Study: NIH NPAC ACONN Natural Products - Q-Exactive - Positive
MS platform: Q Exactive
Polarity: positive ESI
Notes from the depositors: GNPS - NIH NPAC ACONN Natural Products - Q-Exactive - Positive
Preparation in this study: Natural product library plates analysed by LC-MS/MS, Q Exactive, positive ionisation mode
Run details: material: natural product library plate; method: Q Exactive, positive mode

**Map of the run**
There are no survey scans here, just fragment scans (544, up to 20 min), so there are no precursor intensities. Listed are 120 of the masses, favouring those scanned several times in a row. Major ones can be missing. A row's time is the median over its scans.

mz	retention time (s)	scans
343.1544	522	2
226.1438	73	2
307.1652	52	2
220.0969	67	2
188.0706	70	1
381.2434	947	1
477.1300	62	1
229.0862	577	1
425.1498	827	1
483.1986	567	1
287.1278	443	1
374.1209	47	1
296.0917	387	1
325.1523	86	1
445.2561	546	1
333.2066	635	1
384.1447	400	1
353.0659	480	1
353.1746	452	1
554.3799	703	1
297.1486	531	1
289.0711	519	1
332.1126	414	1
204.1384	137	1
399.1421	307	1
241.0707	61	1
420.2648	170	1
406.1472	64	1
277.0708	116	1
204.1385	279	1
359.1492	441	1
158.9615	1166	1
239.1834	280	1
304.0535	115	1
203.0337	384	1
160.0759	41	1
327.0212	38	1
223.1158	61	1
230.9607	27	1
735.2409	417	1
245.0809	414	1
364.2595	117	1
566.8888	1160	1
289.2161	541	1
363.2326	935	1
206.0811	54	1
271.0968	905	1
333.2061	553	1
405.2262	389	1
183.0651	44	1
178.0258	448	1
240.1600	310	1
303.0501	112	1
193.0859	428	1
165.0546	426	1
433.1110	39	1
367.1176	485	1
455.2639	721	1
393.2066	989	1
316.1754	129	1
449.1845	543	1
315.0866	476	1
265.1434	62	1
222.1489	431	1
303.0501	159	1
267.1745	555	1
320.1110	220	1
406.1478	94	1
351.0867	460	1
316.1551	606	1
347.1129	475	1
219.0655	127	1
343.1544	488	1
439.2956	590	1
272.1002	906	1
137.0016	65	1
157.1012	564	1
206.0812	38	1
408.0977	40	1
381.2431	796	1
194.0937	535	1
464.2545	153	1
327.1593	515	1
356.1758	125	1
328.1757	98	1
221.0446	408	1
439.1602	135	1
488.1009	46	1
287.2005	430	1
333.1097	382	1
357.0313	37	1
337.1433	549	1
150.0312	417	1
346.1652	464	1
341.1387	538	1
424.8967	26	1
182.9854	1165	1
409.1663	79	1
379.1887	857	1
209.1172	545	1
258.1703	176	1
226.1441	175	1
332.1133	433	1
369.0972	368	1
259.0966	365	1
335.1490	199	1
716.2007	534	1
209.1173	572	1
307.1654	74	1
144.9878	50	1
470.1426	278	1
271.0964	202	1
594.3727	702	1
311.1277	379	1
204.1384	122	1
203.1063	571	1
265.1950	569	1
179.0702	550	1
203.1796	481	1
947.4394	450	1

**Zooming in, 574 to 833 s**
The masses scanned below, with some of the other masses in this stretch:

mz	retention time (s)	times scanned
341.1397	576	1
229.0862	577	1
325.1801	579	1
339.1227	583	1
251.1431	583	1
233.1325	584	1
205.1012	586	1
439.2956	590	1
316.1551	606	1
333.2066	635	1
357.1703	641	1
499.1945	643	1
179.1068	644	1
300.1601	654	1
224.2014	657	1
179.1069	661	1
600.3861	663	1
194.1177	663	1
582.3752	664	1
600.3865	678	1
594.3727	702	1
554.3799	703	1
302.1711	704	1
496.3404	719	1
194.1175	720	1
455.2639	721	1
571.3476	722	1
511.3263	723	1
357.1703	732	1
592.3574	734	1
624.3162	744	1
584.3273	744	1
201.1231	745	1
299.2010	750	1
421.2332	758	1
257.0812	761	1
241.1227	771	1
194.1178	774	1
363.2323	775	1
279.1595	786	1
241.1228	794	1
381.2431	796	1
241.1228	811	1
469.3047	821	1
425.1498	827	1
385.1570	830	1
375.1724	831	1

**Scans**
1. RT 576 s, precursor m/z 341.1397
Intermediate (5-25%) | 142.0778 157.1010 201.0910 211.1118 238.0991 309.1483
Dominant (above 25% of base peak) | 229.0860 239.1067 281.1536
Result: Small ions: 157.1010 C12H13+. Tentative formulas, best first: C20H21O5+ 0.42. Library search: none.

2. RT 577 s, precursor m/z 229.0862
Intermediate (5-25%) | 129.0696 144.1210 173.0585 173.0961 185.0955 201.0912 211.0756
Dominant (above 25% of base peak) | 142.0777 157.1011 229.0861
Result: Level 3: C14H12O3 | [M+H]+ | trioxsalen or isomer | Cc1cc2cc3c(C)cc(=O)oc3c(C)c2o1. (Phenylpropanoids and polyketides / Coumarins and derivatives).
Annotated peaks:
229.0861 precursor
201.0912 C13H13O2+
185.0955 C13H13O+
173.0961 C12H13O+
157.1011 C12H13+
142.0777 C11H10+•
129.0696 C10H9+

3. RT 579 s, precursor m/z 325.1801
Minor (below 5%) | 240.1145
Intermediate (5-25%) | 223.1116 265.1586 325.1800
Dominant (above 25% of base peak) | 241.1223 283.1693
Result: The ion is C21H25O3+. Estimated probability 0.96.
Annotated peaks:
325.1800 precursor
283.1693 C19H23O2+
265.1586 C19H21O+
241.1223 C16H17O2+
223.1116 C16H15O+

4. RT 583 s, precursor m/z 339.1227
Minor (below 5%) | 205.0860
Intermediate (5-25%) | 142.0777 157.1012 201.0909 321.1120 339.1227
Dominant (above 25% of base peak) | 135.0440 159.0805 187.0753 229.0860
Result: Likely formula C20H18O5 ([M+H]+, ion C20H19O5+). Estimated probability 0.82.
Annotated peaks:
339.1227 precursor
321.1120 C20H17O4+
229.0860 C14H13O3+
205.0860 C12H13O3+
201.0909 C13H13O2+
187.0753 C12H11O2+
159.0805 C11H11O+
157.1012 C12H13+
142.0777 C11H10+•
135.0440 C8H7O2+

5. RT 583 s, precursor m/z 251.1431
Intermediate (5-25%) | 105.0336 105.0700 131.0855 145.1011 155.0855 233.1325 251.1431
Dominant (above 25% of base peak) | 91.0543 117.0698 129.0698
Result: The ion is C18H19O+. Estimated probability 1.00.
Annotated peaks:
251.1431 precursor
233.1325 C18H17+
155.0855 C12H11+
145.1011 C11H13+
131.0855 C10H11+
129.0698 C10H9+
117.0698 C9H9+
105.0700 C8H9+
105.0336 C7H5O+
91.0543 C7H7+

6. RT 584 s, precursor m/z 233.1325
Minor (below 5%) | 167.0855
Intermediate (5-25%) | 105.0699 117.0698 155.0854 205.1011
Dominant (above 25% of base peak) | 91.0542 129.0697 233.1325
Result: The ion is C18H17+. Estimated probability 1.00.
Annotated peaks:
233.1325 precursor
205.1011 C16H13+
167.0855 C13H11+
155.0854 C12H11+
129.0697 C10H9+
117.0698 C9H9+
105.0699 C8H9+
91.0542 C7H7+

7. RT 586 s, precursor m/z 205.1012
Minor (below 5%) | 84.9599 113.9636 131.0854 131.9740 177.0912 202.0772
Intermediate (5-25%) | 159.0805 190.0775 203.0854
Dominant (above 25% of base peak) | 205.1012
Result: Tentative composition C16H13+.

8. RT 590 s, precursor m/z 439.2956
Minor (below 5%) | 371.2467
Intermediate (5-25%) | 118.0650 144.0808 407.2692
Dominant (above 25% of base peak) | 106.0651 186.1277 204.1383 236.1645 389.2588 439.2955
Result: Likely formula C27H38N2O3 ([M+H]+, ion C27H39N2O3+). Estimated probability 0.94. Class: Benzene and substituted derivatives.
Annotated peaks:
439.2955 precursor
407.2692 C26H35N2O2+
389.2588 C26H33N2O+
236.1645 C14H22NO2+
204.1383 C13H18NO+
186.1277 C13H16N+
144.0808 C10H10N+
118.0650 C8H8N+
106.0651 C7H8N+

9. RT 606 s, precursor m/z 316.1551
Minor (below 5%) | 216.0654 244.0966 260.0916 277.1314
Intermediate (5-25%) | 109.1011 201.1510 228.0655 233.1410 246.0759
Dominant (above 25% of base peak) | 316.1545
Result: Tentative composition C18H22NO4+. Estimated probability 0.70.
Annotated peaks:
316.1545 precursor
277.1314 C15H19NO4+•
260.0916 C14H14NO4+
246.0759 C13H12NO4+
244.0966 C14H14NO3+
233.1410 C14H19NO2+•
228.0655 C13H10NO3+
216.0654 C12H10NO3+
201.1510 C14H19N+•
109.1011 C8H13+

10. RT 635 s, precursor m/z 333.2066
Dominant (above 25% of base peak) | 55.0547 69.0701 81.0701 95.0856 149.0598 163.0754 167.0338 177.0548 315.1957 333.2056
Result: [M+H-H2O]+ of 6,8-dihydroxy-3-(10-hydroxyundecyl)-3,4-dihydroisochromen-1-one (C20H30O5); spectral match. CC(O)CCCCCCCCCC1Cc2cc(O)cc(O)c2C(=O)O1 Chain isomers are possible. (Benzene and substituted derivatives).
Annotated peaks:
333.2056 precursor
315.1957 C20H27O3+
177.0548 C10H9O3+
167.0338 C8H7O4+
163.0754 C10H11O2+
149.0598 C9H9O2+
95.0856 C7H11+
81.0701 C6H9+
69.0701 C5H9+
55.0547 C4H7+

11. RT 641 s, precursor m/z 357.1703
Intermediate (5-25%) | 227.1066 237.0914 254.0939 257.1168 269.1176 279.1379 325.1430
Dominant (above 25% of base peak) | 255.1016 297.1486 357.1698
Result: The ion is C21H25O5+. Estimated probability 0.98.
Annotated peaks:
357.1698 precursor
325.1430 C20H21O4+
297.1486 C19H21O3+
279.1379 C19H19O2+
269.1176 C17H17O3+
257.1168 C16H17O3+
255.1016 C16H15O3+
254.0939 C16H14O3+•
237.0914 C16H13O2+
227.1066 C15H15O2+

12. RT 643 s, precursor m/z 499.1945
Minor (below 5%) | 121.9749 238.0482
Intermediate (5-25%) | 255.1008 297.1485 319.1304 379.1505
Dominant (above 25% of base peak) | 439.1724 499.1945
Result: The ion is C25H32NaO9+. Estimated probability 0.98.
Annotated peaks:
499.1945 precursor
439.1724 C23H28NaO7+
379.1505 C21H24NaO5+
319.1304 C19H20NaO3+
297.1485 C19H21O3+
255.1008 C16H15O3+
238.0482 C11H10O6+•

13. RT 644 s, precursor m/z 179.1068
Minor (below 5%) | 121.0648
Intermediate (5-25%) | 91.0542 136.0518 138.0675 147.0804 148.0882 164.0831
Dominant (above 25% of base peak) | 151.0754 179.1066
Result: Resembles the [M+H-H2O]+ spectrum of 1-(3,4-dimethoxyphenyl)-2-methylpropan-2-ol (COc1ccc(CC(C)(C)O)cc1OC, m/z 193.1223); the precursor differs by -CH2. (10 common, 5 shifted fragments) Ion formula C11H15O2+. The scaffold is a hypothesis.
Annotated peaks:
179.1066 precursor
164.0831 C10H12O2+•
151.0754 C9H11O2+
147.0804 C10H11O+
138.0675 C8H10O2+•
136.0518 C8H8O2+•
121.0648 C8H9O+
91.0542 C7H7+

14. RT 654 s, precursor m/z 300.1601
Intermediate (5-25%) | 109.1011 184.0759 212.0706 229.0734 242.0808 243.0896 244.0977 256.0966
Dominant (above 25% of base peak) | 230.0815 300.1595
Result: Tentative composition C18H22NO3+. Estimated probability 0.66.
Annotated peaks:
300.1595 precursor
256.0966 C15H14NO3+
244.0977 C14H14NO3+
243.0896 C14H13NO3+•
242.0808 C14H12NO3+
230.0815 C13H12NO3+
229.0734 C13H11NO3+•
212.0706 C13H10NO2+
184.0759 C12H10NO+
109.1011 C8H13+

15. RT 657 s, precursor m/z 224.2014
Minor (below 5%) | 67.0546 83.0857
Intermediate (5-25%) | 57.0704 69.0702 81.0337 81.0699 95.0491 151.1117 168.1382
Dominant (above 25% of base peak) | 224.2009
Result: [M+H]+, C14H25NO, CCCCCC=CC=CC(=O)NCC(C)C, Pellitorine [level 2]. Class: Lipids and lipid-like molecules / Fatty Acyls.
Annotated peaks:
224.2009 precursor
168.1382 C10H18NO+
151.1117 C10H15O+ (*C(=O)C=CC=CCCCCC)
95.0491 C6H7O+
83.0857 C6H11+
81.0699 C6H9+
81.0337 C5H5O+
69.0702 C5H9+
67.0546 C5H7+
57.0704 C4H9+

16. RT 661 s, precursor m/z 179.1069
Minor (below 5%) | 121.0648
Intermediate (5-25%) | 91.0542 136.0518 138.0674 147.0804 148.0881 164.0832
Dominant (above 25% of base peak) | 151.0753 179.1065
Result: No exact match. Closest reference: 1-(3,4-dimethoxyphenyl)-2-methylpropan-2-ol, COc1ccc(CC(C)(C)O)cc1OC ([M+H-H2O]+ 193.1223), shifted by -14.0157 (-CH2). (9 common, 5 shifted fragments) That gives C11H15O2+. The scaffold is a hypothesis.
Annotated peaks:
179.1065 precursor
164.0832 C10H12O2+•
151.0753 C9H11O2+
147.0804 C10H11O+
138.0674 C8H10O2+•
136.0518 C8H8O2+•
121.0648 C8H9O+
91.0542 C7H7+

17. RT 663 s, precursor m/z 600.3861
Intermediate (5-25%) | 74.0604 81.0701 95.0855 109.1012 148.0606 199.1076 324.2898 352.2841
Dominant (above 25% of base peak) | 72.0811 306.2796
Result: Tentative formulas, best first: C30H54N3O9+ 0.61. The first would be C30H53N3O9 as [M+H]+. Assuming C30H54N3O9+: assigned ions: 352.2841 C21H38NO3+, 324.2898 C20H38NO2+, 306.2796 C20H36NO+, 199.1076 C9H15N2O3+, 148.0606 C5H10NO4+, 109.1012 C8H13+, 95.0855 C7H11+, 81.0701 C6H9+, 74.0604 C3H8NO+, 72.0811 C4H10N+. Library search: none.

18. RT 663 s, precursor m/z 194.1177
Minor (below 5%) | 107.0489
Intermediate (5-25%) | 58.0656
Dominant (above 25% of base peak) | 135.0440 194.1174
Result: Tentatively (4-carboxyphenyl)methyl-trimethylazanium, C[N+](C)(C)Cc1ccc(C(=O)O)cc1 (C11H16NO2, [M]+). Estimated probability 0.58.
Annotated peaks:
194.1174 precursor
135.0440 C8H7O2+
107.0489 C7H7O+
58.0656 C3H8N+
Ranked candidates for C11H16NO2 [M]+:
(4-carboxyphenyl)methyl-trimethylazanium, C[N+](C)(C)Cc1ccc(C(=O)O)cc1 58%
(3-carboxyphenyl)methyl-trimethylazanium, C[N+](C)(C)Cc1cccc(C(=O)O)c1 6%
something else 36%

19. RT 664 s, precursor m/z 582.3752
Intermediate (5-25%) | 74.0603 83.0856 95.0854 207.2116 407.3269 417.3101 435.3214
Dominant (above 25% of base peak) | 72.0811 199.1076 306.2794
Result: Tentative formulas, best first: C30H52N3O8+ 0.61. The first would be C30H51N3O8 as [M+H]+. Assuming C30H52N3O8+: assigned product ions: 435.3214 C25H43N2O4+, 417.3101 C25H41N2O3+, 407.3269 C24H43N2O3+, 306.2794 C20H36NO+, 207.2116 C15H27+, 199.1076 C9H15N2O3+, 95.0854 C7H11+, 83.0856 C6H11+, 74.0603 C3H8NO+, 72.0811 C4H10N+. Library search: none.

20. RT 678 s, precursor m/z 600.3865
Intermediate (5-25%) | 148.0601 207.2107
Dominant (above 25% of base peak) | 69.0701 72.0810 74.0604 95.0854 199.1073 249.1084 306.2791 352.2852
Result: Small ions: 95.0854 C7H11+, 74.0604 C3H8NO+, 72.0810 C4H10N+, 69.0701 C5H9+. Tentative formulas, best first: C30H54N3O9+ 0.35. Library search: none.

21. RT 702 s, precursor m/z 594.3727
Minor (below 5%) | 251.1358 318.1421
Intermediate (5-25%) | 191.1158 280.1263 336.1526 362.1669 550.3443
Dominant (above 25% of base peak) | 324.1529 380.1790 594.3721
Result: Tentative composition C29H53N3NaO8+. Estimated probability 0.80.
Annotated peaks:
594.3721 precursor
550.3443 C27H49N3NaO7+
380.1790 C16H27N3NaO6+
336.1526 C14H23N3NaO5+
324.1529 C13H23N3NaO5+
318.1421 C14H21N3NaO4+
280.1263 C11H19N3NaO4+
251.1358 C11H20N2NaO3+
191.1158 C9H16N2NaO+

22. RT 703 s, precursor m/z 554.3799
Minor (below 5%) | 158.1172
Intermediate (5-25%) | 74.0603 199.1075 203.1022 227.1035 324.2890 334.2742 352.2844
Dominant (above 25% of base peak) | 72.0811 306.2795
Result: Tentative composition C29H52N3O7+. Estimated probability 0.59.
Annotated peaks:
352.2844 C21H38NO3+
334.2742 C21H36NO2+
324.2890 C20H38NO2+
306.2795 C20H36NO+
227.1035 C10H15N2O4+
203.1022 C8H15N2O4+
199.1075 C9H15N2O3+
158.1172 C8H16NO2+
74.0603 C3H8NO+
72.0811 C4H10N+

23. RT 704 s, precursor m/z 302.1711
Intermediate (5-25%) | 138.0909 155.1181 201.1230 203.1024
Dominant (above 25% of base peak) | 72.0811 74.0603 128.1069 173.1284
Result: Likely formula C13H23N3O5 ([M+H]+, ion C13H24N3O5+). Estimated probability 0.77.
Annotated peaks:
203.1024 C8H15N2O4+
201.1230 C9H17N2O3+
173.1284 C8H17N2O2+
155.1181 C8H15N2O+
138.0909 C8H12NO+
128.1069 C7H14NO+
74.0603 C3H8NO+
72.0811 C4H10N+
Ranked candidates:
CC=C(NC(=O)C(NC(=O)C(N)C(C)C)C(C)O)C(=O)O as [M+H]+ (in silico) 9%
CC=C(NC(=O)C(NC(=O)C(N)C(C)O)C(C)C)C(=O)O as [M+H]+ (in silico) 7%
Thr-Val-Thr, CC(C)C(NC(=O)C(N)C(C)O)C(=O)NC(C(=O)O)C(C)O as [M+H-H2O]+ 5%
Val-Thr-Thr, CC(C)C(N)C(=O)NC(C(=O)NC(C(=O)O)C(C)O)C(C)O as [M+H-H2O]+ 5%
something else 74%

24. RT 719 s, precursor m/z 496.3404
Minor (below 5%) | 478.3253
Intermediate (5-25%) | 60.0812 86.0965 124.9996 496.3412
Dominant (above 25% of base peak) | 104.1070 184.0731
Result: [M+H]+ of LPC 16:0, C24H50NO7P (rule-based lipid annotation).
Annotated peaks:
496.3412 precursor
184.0731 C5H15NO4P+
124.9996 C2H6O4P+
104.1070 C5H14NO+
86.0965 C5H12N+
60.0812 C3H10N+

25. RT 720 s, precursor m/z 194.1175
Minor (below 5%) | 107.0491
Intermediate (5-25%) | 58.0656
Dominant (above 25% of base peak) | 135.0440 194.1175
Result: Tentatively (4-carboxyphenyl)methyl-trimethylazanium, C[N+](C)(C)Cc1ccc(C(=O)O)cc1 (C11H16NO2, [M]+). Estimated probability 0.58.
Annotated peaks:
194.1175 precursor
135.0440 C8H7O2+
107.0491 C7H7O+
58.0656 C3H8N+
Ranked candidates for C11H16NO2 [M]+:
(4-carboxyphenyl)methyl-trimethylazanium, C[N+](C)(C)Cc1ccc(C(=O)O)cc1 58%
(3-carboxyphenyl)methyl-trimethylazanium, C[N+](C)(C)Cc1cccc(C(=O)O)c1 6%
something else 36%

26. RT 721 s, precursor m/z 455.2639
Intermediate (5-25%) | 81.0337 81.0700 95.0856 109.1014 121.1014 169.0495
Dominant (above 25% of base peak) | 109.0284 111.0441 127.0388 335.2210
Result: Tentative composition C24H39O8+. Estimated probability 0.78.
Annotated peaks:
335.2210 C20H31O4+
169.0495 C8H9O4+
127.0388 C6H7O3+
121.1014 C9H13+
111.0441 C6H7O2+
109.1014 C8H13+
109.0284 C6H5O2+
95.0856 C7H11+
81.0700 C6H9+
81.0337 C5H5O+

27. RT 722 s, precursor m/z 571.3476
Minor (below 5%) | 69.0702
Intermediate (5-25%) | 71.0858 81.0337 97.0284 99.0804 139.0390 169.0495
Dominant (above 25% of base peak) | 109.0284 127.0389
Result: Tentative composition C30H51O10+. Estimated probability 0.80.
Annotated peaks:
169.0495 C8H9O4+
139.0390 C7H7O3+
127.0389 C6H7O3+
109.0284 C6H5O2+
99.0804 C6H11O+
97.0284 C5H5O2+
81.0337 C5H5O+
71.0858 C5H11+
69.0702 C5H9+

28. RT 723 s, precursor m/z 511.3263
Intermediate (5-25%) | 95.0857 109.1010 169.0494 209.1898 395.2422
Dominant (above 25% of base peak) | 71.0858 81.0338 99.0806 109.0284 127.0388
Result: Tentative composition C28H47O8+. Estimated probability 0.89.
Annotated peaks:
395.2422 C22H35O6+
209.1898 C14H25O+
169.0494 C8H9O4+
127.0388 C6H7O3+
109.1010 C8H13+
109.0284 C6H5O2+
99.0806 C6H11O+
95.0857 C7H11+
81.0338 C5H5O+
71.0858 C5H11+

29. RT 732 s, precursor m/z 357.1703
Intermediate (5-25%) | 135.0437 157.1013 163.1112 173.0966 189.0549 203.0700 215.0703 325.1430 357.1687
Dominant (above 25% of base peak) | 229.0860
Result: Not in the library, but it fragments like a known compound (C=CC(C)(CC1CC(C)C(=O)O1)c1c(O)c2c(C)cccc2oc1=O) offset by +14.0157 = +CH2. 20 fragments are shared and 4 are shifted. Likely C21H24O5, observed as [M+H]+. The link is tentative.
Annotated peaks:
357.1687 precursor
325.1430 C20H21O4+
229.0860 C14H13O3+
215.0703 C13H11O3+
203.0700 C12H11O3+
189.0549 C11H9O3+
173.0966 C12H13O+
163.1112 C11H15O+
157.1013 C12H13+
135.0437 C8H7O2+

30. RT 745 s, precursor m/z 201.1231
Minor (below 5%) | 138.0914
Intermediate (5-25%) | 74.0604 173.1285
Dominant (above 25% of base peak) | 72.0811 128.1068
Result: The ion is C9H17N2O3+. Estimated probability 1.00. Class: Carboxylic acids and derivatives.
Annotated peaks:
173.1285 C8H17N2O2+
138.0914 C8H12NO+
128.1068 C7H14NO+
74.0604 C3H8NO+
72.0811 C4H10N+
Ranked candidates for C9H16N2O3 [M+H]+:
3-[(1R)-1-hydroxyethyl]-6-propan-2-ylpiperazine-2,5-dione, CC(C)C1NC(=O)C(C(C)O)NC1=O 18%
something else 82%

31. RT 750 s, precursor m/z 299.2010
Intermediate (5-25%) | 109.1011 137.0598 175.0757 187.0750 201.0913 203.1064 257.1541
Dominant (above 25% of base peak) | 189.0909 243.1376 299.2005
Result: The ion is C20H27O2+. Estimated probability 1.00.
Annotated peaks:
299.2005 precursor
257.1541 C17H21O2+
243.1376 C16H19O2+
203.1064 C13H15O2+
201.0913 C13H13O2+
189.0909 C12H13O2+
187.0750 C12H11O2+
175.0757 C11H11O2+
137.0598 C8H9O2+
109.1011 C8H13+

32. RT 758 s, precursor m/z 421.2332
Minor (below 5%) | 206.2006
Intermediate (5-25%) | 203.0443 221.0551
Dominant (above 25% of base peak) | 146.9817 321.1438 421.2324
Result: Likely formula C18H39O7P ([M+Na]+, ion C18H39NaO7P+). Estimated probability 1.00. Class: Organic phosphoric acids and derivatives.
Annotated peaks:
421.2324 precursor
321.1438 C12H27NaO6P+
221.0551 C6H15NaO5P+
203.0443 C6H13NaO4P+
146.9817 C2H5NaO4P+
Ranked candidates for C18H39O7P [M+Na]+:
Tri(butoxyethyl)phosphate, CCCCOCCOP(=O)(OCCOCCCC)OCCOCCCC 17%
something else 83%

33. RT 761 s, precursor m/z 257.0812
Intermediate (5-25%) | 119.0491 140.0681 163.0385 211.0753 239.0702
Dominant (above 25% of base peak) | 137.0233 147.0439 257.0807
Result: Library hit: isoliquiritigenin; C15H12O4; [M+H]+; O=C(C=Cc1ccc(O)cc1)c1ccc(O)cc1O. The isomer Liquiritigenin (O=C1CC(c2ccc(O)cc2)Oc2cc(O)ccc21) fits about as well. Compound class: Linear 1,3-diarylpropanoids.
Annotated peaks:
257.0807 precursor
239.0702 C15H11O3+
211.0753 C14H11O2+
163.0385 C9H7O3+
147.0439 C9H7O2+
137.0233 C7H5O3+
119.0491 C8H7O+

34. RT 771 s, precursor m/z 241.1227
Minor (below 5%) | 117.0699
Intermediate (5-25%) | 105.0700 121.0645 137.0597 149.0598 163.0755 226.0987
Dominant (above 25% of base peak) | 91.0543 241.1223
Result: The ion is C16H17O2+. Estimated probability 1.00.
Annotated peaks:
241.1223 precursor
163.0755 C10H11O2+
149.0598 C9H9O2+
137.0597 C8H9O2+
121.0645 C8H9O+
117.0699 C9H9+
105.0700 C8H9+
91.0543 C7H7+

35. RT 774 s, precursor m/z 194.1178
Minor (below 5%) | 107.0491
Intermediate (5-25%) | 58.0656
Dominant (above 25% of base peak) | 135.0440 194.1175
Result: Tentatively (4-carboxyphenyl)methyl-trimethylazanium, C[N+](C)(C)Cc1ccc(C(=O)O)cc1 (C11H16NO2, [M]+). Estimated probability 0.58.
Annotated peaks:
194.1175 precursor
135.0440 C8H7O2+
107.0491 C7H7O+
58.0656 C3H8N+
Ranked candidates for C11H16NO2 [M]+:
(4-carboxyphenyl)methyl-trimethylazanium, C[N+](C)(C)Cc1ccc(C(=O)O)cc1 58%
(3-carboxyphenyl)methyl-trimethylazanium, C[N+](C)(C)Cc1cccc(C(=O)O)c1 6%
something else 36%

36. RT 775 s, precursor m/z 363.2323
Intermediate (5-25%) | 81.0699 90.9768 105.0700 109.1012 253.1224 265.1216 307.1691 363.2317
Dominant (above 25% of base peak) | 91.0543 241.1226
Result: The ion is C25H31O2+. Estimated probability 0.91. Class: Stilbenes.
Annotated peaks:
363.2317 precursor
307.1691 C21H23O2+
265.1216 C18H17O2+
253.1224 C17H17O2+
241.1226 C16H17O2+
109.1012 C8H13+
105.0700 C8H9+
91.0543 C7H7+
81.0699 C6H9+

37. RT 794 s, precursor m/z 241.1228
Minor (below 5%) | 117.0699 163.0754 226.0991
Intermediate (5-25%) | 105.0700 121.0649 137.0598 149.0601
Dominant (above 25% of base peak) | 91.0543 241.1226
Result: The ion is C16H17O2+. Estimated probability 1.00.
Annotated peaks:
241.1226 precursor
163.0754 C10H11O2+
149.0601 C9H9O2+
137.0598 C8H9O2+
121.0649 C8H9O+
117.0699 C9H9+
105.0700 C8H9+
91.0543 C7H7+

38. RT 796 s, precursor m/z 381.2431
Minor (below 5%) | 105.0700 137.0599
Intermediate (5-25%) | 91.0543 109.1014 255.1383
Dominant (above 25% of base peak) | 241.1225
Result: The ion is C25H33O3+. Estimated probability 0.95. Class: Stilbenes.
Annotated peaks:
255.1383 C17H19O2+
241.1225 C16H17O2+
137.0599 C8H9O2+
109.1014 C8H13+
105.0700 C8H9+
91.0543 C7H7+

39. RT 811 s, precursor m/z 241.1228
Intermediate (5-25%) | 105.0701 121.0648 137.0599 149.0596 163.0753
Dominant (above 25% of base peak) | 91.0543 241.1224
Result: The ion is C16H17O2+. Estimated probability 1.00.
Annotated peaks:
241.1224 precursor
163.0753 C10H11O2+
149.0596 C9H9O2+
137.0599 C8H9O2+
121.0648 C8H9O+
105.0701 C8H9+
91.0543 C7H7+

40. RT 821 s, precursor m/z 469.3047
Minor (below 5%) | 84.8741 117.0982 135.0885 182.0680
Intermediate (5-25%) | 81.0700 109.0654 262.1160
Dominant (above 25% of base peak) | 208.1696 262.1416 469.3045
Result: Small ions: 81.0700 C6H9+. Tentative formulas, best first: C21H46N2O7P+ 0.08. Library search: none.

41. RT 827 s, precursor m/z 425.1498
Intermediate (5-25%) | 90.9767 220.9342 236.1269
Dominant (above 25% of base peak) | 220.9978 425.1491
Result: [M+Na]+ of C23H27ClO4; a weak lead is Ilicicolin E, CC(C=CC1(C)C(C)C=CC(=O)C1C)=CCc1c(O)c(Cl)c(C)c(C=O)c1O or something close to it. Estimated probability 0.53.
Annotated peaks:
425.1491 precursor
220.9978 C9H7ClNaO3+
Ranked candidates for C23H27ClO4 [M+Na]+:
Ilicicolin E, CC(C=CC1(C)C(C)C=CC(=O)C1C)=CCc1c(O)c(Cl)c(C)c(C=O)c1O 35%
something else 65%

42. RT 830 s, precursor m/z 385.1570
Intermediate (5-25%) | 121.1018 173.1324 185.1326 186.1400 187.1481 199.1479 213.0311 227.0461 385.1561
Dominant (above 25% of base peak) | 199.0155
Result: Likely CC(C=CC1(C)C(C)=CCC(=O)C1C)=CCc1c(O)c(Cl)c(C)c(C=O)c1O (C23H27ClO4, [M+H-H2O]+). Estimated probability 0.82. Class: Organooxygen compounds.
Annotated peaks:
385.1561 precursor
227.0461 C11H12ClO3+
213.0311 C10H10ClO3+
199.1479 C15H19+
199.0155 C9H8ClO3+ (*Cc1c(O)c(Cl)c(C)c(C=O)c1O)
187.1481 C14H19+
186.1400 C14H18+•
185.1326 C14H17+
173.1324 C13H17+
121.1018 C9H13+
Ranked candidates for C23H27ClO4 [M+H-H2O]+:
CC(C=CC1(C)C(C)=CCC(=O)C1C)=CCc1c(O)c(Cl)c(C)c(C=O)c1O 82%
something else 18%

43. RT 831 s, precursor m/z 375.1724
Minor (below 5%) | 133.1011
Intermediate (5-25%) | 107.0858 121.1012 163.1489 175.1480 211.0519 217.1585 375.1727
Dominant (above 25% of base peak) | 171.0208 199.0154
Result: Tentative composition C22H28ClO3+. Estimated probability 0.88.
Annotated peaks:
375.1727 precursor
217.1585 C15H21O+
211.0519 C11H12ClO2+
199.0154 C9H8ClO3+
175.1480 C13H19+
171.0208 C8H8ClO2+
163.1489 C12H19+
133.1011 C10H13+
121.1012 C9H13+
107.0858 C8H11+

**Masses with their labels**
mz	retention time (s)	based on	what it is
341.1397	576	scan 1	unassigned
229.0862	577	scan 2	tentatively trioxsalen or an isomer, C14H12O3 [M+H]+
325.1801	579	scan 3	C21H25O3+
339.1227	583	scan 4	probably C20H18O5 [M+H]+
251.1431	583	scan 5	C18H19O+
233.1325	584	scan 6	C18H17+
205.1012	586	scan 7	tentatively C16H13+
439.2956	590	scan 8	probably C27H38N2O3 [M+H]+
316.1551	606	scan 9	tentatively C18H22NO4+
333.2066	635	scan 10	putatively 6,8-dihydroxy-3-(10-hydroxyundecyl)-3,4-dihydroisochromen-1-one or an isomer, C20H30O5 [M+H-H2O]+
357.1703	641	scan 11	C21H25O5+
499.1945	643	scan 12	C25H32NaO9+
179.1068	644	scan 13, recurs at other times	C11H15O2+ (perhaps background, or a peak's tail)
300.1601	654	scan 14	tentatively C18H22NO3+
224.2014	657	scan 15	putatively Pellitorine, C14H25NO [M+H]+
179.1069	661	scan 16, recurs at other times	C11H15O2+ (perhaps background, or a peak's tail)
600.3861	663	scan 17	unassigned
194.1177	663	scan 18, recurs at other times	tentatively (4-carboxyphenyl)methyl-trimethylazanium, C11H16NO2 [M]+, usually a lab contaminant (perhaps background, or a peak's tail)
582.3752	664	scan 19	unassigned
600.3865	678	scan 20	unassigned
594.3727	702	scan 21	tentatively C29H53N3NaO8+
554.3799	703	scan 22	tentatively C29H52N3O7+
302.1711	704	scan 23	probably C13H23N3O5 [M+H]+
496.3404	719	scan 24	LPC 16:0, C24H50NO7P [M+H]+
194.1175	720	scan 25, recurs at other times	tentatively (4-carboxyphenyl)methyl-trimethylazanium, C11H16NO2 [M]+, usually a lab contaminant (perhaps background, or a peak's tail)
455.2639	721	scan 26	tentatively C24H39O8+
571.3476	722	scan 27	tentatively C30H51O10+
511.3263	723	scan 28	tentatively C28H47O8+
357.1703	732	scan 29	probably C21H24O5 [M+H]+
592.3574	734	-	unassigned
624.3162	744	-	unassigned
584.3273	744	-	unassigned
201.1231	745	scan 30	C9H17N2O3+
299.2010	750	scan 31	C20H27O2+
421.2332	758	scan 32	probably C18H39O7P [M+Na]+
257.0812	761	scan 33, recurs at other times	putatively isoliquiritigenin or an isomer, C15H12O4 [M+H]+ (perhaps background, or a peak's tail)
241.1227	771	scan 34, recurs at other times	C16H17O2+ (perhaps background, or a peak's tail)
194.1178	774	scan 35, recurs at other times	tentatively (4-carboxyphenyl)methyl-trimethylazanium, C11H16NO2 [M]+, usually a lab contaminant (perhaps background, or a peak's tail)
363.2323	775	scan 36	C25H31O2+
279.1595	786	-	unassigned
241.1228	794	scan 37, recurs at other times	C16H17O2+ (perhaps background, or a peak's tail)
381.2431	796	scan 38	C25H33O3+
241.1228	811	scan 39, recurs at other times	C16H17O2+ (perhaps background, or a peak's tail)
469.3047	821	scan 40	unassigned
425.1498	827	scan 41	tentatively Ilicicolin E or an isomer, C23H27ClO4 [M+Na]+
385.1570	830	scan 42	likely CC(C=CC1(C)C(C)=CCC(=O)C1C)=CCc1c(O)c(Cl)c(C)c(C=O)c1O, C23H27ClO4 [M+H-H2O]+
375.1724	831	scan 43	tentatively C22H28ClO3+